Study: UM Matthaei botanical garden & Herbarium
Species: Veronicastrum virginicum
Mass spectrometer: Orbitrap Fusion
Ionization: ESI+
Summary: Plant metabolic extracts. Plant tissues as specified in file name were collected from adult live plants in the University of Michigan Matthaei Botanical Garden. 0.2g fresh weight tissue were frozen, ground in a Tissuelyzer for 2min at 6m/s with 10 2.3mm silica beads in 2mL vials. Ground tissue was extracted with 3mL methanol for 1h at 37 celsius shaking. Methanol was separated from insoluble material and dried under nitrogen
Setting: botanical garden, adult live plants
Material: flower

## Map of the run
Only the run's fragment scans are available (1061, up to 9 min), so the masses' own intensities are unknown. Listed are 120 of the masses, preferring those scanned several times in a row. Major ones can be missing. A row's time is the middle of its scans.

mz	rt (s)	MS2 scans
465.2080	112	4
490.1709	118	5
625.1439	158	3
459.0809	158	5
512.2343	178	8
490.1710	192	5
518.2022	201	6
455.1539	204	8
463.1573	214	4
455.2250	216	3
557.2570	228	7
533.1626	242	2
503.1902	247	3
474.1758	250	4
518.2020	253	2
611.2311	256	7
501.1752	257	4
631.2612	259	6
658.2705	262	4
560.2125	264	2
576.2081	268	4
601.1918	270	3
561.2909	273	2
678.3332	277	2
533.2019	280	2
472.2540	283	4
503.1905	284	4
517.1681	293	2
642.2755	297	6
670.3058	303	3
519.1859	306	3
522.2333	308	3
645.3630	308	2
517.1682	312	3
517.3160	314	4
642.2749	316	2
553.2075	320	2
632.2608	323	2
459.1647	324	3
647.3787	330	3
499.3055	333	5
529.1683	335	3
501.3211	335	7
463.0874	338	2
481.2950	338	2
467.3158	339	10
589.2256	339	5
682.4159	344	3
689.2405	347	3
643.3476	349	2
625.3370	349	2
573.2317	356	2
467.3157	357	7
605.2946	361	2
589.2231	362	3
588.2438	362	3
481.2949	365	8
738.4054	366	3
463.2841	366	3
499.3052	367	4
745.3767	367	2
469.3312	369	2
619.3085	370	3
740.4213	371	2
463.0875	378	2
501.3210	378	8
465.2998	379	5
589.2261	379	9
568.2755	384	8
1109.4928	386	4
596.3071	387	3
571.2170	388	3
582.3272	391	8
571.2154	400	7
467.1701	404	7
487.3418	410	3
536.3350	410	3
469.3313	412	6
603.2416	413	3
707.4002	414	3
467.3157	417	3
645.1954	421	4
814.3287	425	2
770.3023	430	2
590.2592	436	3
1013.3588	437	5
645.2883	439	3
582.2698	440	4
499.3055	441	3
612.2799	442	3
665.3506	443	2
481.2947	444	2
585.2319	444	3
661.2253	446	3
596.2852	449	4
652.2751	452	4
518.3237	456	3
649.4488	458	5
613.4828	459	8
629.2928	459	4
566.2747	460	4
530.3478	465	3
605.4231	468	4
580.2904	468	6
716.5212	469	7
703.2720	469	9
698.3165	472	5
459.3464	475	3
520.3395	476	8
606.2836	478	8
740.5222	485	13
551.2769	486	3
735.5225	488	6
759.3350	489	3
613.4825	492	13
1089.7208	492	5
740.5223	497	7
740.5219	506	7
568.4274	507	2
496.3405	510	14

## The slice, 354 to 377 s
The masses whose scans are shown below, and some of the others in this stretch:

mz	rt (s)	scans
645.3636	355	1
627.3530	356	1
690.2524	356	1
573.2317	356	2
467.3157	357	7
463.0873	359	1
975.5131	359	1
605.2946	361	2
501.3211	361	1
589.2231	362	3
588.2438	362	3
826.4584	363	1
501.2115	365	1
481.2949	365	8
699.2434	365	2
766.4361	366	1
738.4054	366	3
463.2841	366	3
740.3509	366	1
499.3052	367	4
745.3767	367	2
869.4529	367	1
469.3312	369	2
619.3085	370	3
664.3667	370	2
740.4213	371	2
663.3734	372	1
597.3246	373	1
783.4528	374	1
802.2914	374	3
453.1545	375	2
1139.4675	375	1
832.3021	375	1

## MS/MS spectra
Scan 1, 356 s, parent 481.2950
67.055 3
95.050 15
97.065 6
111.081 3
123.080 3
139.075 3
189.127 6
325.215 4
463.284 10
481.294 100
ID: The ion is C30H41O5+. Estimated probability 1.00. Class: Steroids and steroid derivatives.

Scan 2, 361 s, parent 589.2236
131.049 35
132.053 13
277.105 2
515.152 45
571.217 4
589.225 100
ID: Ion C28H38NaO12+, likely [M+Na]+ of C28H38O12; structure open. Estimated probability 0.95.

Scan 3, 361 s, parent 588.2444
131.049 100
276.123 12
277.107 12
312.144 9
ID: The ion is C30H38NO11+. Estimated probability 0.97.

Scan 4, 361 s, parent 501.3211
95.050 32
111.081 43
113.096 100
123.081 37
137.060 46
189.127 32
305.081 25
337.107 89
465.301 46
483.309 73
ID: The ion is C30H45O6+. Estimated probability 1.00. Class: Steroids and steroid derivatives.

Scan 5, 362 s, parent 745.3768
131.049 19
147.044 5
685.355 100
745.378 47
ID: Tentative composition C38H58NaO13+. Estimated probability 0.83.
Chance of each structure for C38H58O13 [M+Na]+: Arvenin II, CC(=O)OC(C)(C)CCC(=O)C(C)(O)C1C(O)CC2(C)C3CC=C4C(CC(OC5OC(CO)C(O)C(O)C5O)C(=O)C4(C)C)C3(C)C(=O)CC12C (18%) | not listed (82%)

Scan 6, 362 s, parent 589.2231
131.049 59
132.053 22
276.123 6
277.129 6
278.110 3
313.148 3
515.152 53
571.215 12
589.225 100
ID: Ion C28H38NaO12+, likely [M+Na]+ of C28H38O12; structure open. Estimated probability 0.94.

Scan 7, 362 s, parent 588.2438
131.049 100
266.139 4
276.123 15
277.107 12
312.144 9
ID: Assigned product ions: 312.144 C15H22NO6+, 277.107 C15H17O5+, 276.123 C15H18NO4+, 266.139 C14H20NO4+. The ion is C30H38NO11+. Estimated probability 0.97.

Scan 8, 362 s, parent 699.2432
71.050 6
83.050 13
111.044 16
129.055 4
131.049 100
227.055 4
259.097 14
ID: Tentative composition C35H40KN4O9+. Another ion of the same compound would help confirm this. Estimated probability 0.50.

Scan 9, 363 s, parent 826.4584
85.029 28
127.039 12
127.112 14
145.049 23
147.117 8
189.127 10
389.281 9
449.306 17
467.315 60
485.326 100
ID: Ion C42H68NO15+, likely [M+NH4]+ of C42H64O15; structure open. Estimated probability 0.98. Class: Steroids and steroid derivatives.

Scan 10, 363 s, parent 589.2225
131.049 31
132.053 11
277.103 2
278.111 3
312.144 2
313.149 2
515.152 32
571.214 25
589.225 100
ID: Ion C28H38NaO12+, likely [M+Na]+ of C28H38O12; structure open. Estimated probability 0.95.

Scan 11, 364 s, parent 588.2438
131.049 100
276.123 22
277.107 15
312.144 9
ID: Assigned ions: 277.107 C15H17O5+, 276.123 C15H18NO4+. The ion is C30H38NO11+. Estimated probability 0.97.

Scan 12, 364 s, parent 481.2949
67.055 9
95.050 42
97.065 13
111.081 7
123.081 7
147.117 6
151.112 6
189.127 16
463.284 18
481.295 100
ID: The ion is C30H41O5+. Estimated probability 1.00. Class: Steroids and steroid derivatives. Possibly formed in the source.

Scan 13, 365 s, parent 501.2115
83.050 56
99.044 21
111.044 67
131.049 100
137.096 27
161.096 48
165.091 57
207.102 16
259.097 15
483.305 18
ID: Fragments: 165.091 C10H13O2+, 161.096 C11H13O+, 137.096 C9H13O+, 111.044 C6H7O2+, 99.044 C5H7O2+, 83.050 C5H7O+. Tentative composition C27H33O9+. Estimated probability 0.60.

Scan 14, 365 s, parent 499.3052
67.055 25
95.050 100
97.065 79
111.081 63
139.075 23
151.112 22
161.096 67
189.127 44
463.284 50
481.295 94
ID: Peaks explained: 481.295 C30H41O5+, 97.065 C6H9O+, 95.050 C6H7O+. The ion is C30H43O6+. Estimated probability 1.00. Class: Steroids and steroid derivatives.

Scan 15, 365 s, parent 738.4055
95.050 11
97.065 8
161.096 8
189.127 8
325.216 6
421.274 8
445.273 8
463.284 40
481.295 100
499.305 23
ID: [M+NH4]+ of Cucurbitacin B 2-O-beta-D-glucoside (C38H56O13); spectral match. CC(=O)OC(C)(C)C=CC(=O)C(C)(O)C1C(O)CC2(C)C3CC=C4C(CC(OC5OC(CO)C(O)C(O)C5O)C(=O)C4(C)C)C3(C)C(=O)CC12C A positional isomer or stereoisomer could give the same spectrum. (Steroids and steroid derivatives)

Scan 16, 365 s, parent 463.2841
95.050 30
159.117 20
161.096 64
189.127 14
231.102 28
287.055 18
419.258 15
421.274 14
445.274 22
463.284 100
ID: Assigned ions: 161.096 C11H13O+, 95.050 C6H7O+. The ion is C30H39O4+. Estimated probability 0.90.

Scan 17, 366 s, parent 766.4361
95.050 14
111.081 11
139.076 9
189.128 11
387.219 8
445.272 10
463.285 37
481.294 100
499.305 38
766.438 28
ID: Peaks explained: 499.305 C30H43O6+, 481.294 C30H41O5+, 189.128 C13H17O+, 139.076 C8H11O2+, 111.081 C7H11O+, 95.050 C6H7O+. Ion C40H64NO13+, likely [M+NH4]+ of C40H60O13; structure open. Estimated probability 0.91. Class: Steroids and steroid derivatives.

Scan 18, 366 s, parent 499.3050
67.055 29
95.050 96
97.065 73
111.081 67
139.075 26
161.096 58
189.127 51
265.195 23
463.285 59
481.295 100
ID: Assigned ions: 481.295 C30H41O5+, 97.065 C6H9O+, 95.050 C6H7O+. The ion is C30H43O6+. Estimated probability 1.00. Class: Steroids and steroid derivatives.

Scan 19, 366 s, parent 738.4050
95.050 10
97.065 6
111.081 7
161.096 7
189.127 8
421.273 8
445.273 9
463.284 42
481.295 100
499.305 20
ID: Peaks explained: 499.305 C30H43O6+, 481.295 C30H41O5+. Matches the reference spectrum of Cucurbitacin B 2-O-beta-D-glucoside. Formula C38H56O13, ion [M+NH4]+, structure CC(=O)OC(C)(C)C=CC(=O)C(C)(O)C1C(O)CC2(C)C3CC=C4C(CC(OC5OC(CO)C(O)C(O)C5O)C(=O)C4(C)C)C3(C)C(=O)CC12C. Stereochemistry is not determined. Class: Lipids and lipid-like molecules > Steroids and steroid derivatives.

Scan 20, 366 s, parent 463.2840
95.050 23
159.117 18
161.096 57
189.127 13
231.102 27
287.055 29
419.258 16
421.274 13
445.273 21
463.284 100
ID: Assigned ions: 445.273 C30H37O3+, 419.258 C28H35O3+, 231.102 C14H15O3+, 161.096 C11H13O+, 159.117 C12H15+, 95.050 C6H7O+. The ion is C30H39O4+. Estimated probability 0.90.

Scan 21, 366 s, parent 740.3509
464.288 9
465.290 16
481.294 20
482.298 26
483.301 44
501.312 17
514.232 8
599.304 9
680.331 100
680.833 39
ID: The ion is C36H54NO15+. This scan alone may not settle the call. Estimated probability 0.93.

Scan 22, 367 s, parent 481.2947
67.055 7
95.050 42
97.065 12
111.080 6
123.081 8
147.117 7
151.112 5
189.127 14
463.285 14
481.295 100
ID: Fragments: 463.285 C30H39O4+, 189.127 C13H17O+, 123.081 C8H11O+, 97.065 C6H9O+, 95.050 C6H7O+, 67.055 C5H7+. The ion is C30H41O5+. Estimated probability 1.00. Class: Steroids and steroid derivatives. Possibly formed in the source.

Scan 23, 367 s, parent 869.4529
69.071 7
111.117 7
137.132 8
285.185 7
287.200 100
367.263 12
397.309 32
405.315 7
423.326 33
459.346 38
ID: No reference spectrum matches. No confident formula. Small ions: 137.132 C10H17+, 111.117 C8H15+, 69.071 C5H9+.

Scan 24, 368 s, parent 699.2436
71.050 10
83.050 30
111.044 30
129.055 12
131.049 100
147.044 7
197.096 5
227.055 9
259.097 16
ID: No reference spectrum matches. Tentative formulas, best first: C39H39O12+, score 0.61; C27H43N2O19+, score 0.25; C25H44N2NaO19+, score 0.10. Top candidate: [M+H]+ of C39H38O12. Assuming C39H39O12+: assigned product ions: 259.097 C15H15O4+, 227.055 C10H11O6+, 129.055 C6H9O3+, 111.044 C6H7O2+, 83.050 C5H7O+, 71.050 C4H7O+.

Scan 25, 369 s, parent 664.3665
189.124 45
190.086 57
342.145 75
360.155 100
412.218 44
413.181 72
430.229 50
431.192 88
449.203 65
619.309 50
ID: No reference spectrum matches. No confident formula. Mass differences fit C2H7N to 619.309.

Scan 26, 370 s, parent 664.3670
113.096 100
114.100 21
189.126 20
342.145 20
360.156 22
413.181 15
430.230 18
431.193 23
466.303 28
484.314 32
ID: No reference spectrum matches. No confident formula. Small ions: 113.096 C7H13O+.

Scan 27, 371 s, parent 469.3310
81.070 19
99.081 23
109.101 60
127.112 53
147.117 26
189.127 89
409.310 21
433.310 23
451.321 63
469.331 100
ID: Fragment formulas: 451.321 C30H43O3+, 433.310 C30H41O2+, 189.127 C13H17O+, 147.117 C11H15+, 127.112 C8H15O+, 109.101 C8H13+. The ion is C30H45O4+. Estimated probability 1.00. Class: Steroids and steroid derivatives.

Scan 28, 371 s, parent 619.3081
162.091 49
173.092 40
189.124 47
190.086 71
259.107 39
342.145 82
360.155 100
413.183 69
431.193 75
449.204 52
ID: Ion C29H43N6O9+, likely [M+H]+ of C29H42N6O9; structure open. Estimated probability 0.99. Class: Peptidomimetics.

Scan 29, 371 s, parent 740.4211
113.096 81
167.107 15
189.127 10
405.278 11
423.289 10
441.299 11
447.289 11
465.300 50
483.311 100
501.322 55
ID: Ion C38H62NO13+, likely [M+NH4]+ of C38H58O13; structure open. Estimated probability 0.97. Class: Steroids and steroid derivatives.
Chance of each structure for C38H58O13 [M+NH4]+: Arvenin II, CC(=O)OC(C)(C)CCC(=O)C(C)(O)C1C(O)CC2(C)C3CC=C4C(CC(OC5OC(CO)C(O)C(O)C5O)C(=O)C4(C)C)C3(C)C(=O)CC12C (26%) | not listed (74%)

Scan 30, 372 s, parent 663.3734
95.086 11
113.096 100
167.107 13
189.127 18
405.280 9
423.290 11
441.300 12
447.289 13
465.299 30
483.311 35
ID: The ion is C36H55O11+. Estimated probability 0.99. Class: Steroids and steroid derivatives.

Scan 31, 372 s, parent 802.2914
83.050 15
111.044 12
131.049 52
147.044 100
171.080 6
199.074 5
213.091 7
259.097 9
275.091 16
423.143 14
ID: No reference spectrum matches. No confident formula. Small ions: 111.044 C6H7O2+, 83.050 C5H7O+.

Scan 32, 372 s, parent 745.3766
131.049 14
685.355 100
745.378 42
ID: Comes out with scan 29, and the two masses fit one molecule, C38H58O13, as [M+NH4]+ there and [M+Na]+ here. That would make the ion C38H58NaO13+.
Chance of each structure for C38H58O13 [M+Na]+: Arvenin II, CC(=O)OC(C)(C)CCC(=O)C(C)(O)C1C(O)CC2(C)C3CC=C4C(CC(OC5OC(CO)C(O)C(O)C5O)C(=O)C4(C)C)C3(C)C(=O)CC12C (18%) | not listed (82%)

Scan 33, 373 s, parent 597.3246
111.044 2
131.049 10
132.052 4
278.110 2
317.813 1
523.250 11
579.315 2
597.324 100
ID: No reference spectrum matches. No confident formula. Mass differences fit H2O to 579.315.

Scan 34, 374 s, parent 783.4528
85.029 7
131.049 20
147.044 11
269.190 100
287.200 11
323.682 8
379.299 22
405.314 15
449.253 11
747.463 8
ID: Tentative composition C41H67O14+. Estimated probability 0.73.

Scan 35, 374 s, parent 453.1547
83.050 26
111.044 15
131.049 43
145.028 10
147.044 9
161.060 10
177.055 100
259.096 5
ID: Assigned ions: 177.055 C10H9O3+, 111.044 C6H7O2+, 83.050 C5H7O+. Tentative composition C25H25O8+. Estimated probability 0.77.

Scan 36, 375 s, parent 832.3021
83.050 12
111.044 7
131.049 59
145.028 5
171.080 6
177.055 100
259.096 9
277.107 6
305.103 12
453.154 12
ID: Tentative composition C40H50NO18+. Estimated probability 0.60.

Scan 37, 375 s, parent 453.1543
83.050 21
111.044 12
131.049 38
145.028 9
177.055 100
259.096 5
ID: Assigned ions: 177.055 C10H9O3+, 83.050 C5H7O+. Tentative composition C25H25O8+. Estimated probability 0.77.

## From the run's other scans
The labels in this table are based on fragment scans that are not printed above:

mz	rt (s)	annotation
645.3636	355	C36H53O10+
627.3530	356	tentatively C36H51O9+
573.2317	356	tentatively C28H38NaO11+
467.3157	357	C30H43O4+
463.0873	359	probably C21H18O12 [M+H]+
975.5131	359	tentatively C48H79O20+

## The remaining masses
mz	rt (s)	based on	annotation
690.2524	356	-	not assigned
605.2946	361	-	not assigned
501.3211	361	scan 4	C30H45O6+
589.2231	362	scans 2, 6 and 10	probably C28H38O12 [M+Na]+
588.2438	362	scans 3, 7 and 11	C30H38NO11+
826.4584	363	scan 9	probably C42H64O15 [M+NH4]+
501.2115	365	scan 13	tentatively C27H33O9+
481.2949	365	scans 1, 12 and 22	C30H41O5+
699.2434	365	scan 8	tentatively C35H40KN4O9+
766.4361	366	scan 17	probably C40H60O13 [M+NH4]+
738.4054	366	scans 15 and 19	putatively Cucurbitacin B 2-O-beta-D-glucoside or an isomer, C38H56O13 [M+NH4]+
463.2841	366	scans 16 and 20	C30H39O4+
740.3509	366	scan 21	probably C36H54NO15+
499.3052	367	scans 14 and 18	C30H43O6+
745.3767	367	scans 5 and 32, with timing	probably [M+Na]+ of the molecule that gives 740.4213 (C38H58O13)
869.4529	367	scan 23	not assigned
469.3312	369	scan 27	C30H45O4+
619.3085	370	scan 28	probably C29H42N6O9 [M+H]+
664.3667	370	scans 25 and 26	not assigned
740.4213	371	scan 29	probably C38H58O13 [M+NH4]+
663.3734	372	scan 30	C36H55O11+
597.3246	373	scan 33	not assigned
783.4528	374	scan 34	tentatively C41H67O14+
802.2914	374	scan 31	not assigned
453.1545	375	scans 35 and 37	tentatively C25H25O8+
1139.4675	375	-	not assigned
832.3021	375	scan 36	tentatively C40H50NO18+

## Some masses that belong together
- At 371 s, 2 masses probably come from one molecule, C38H58O13: 740.4213 [M+NH4]+ and 745.3767 [M+Na]+.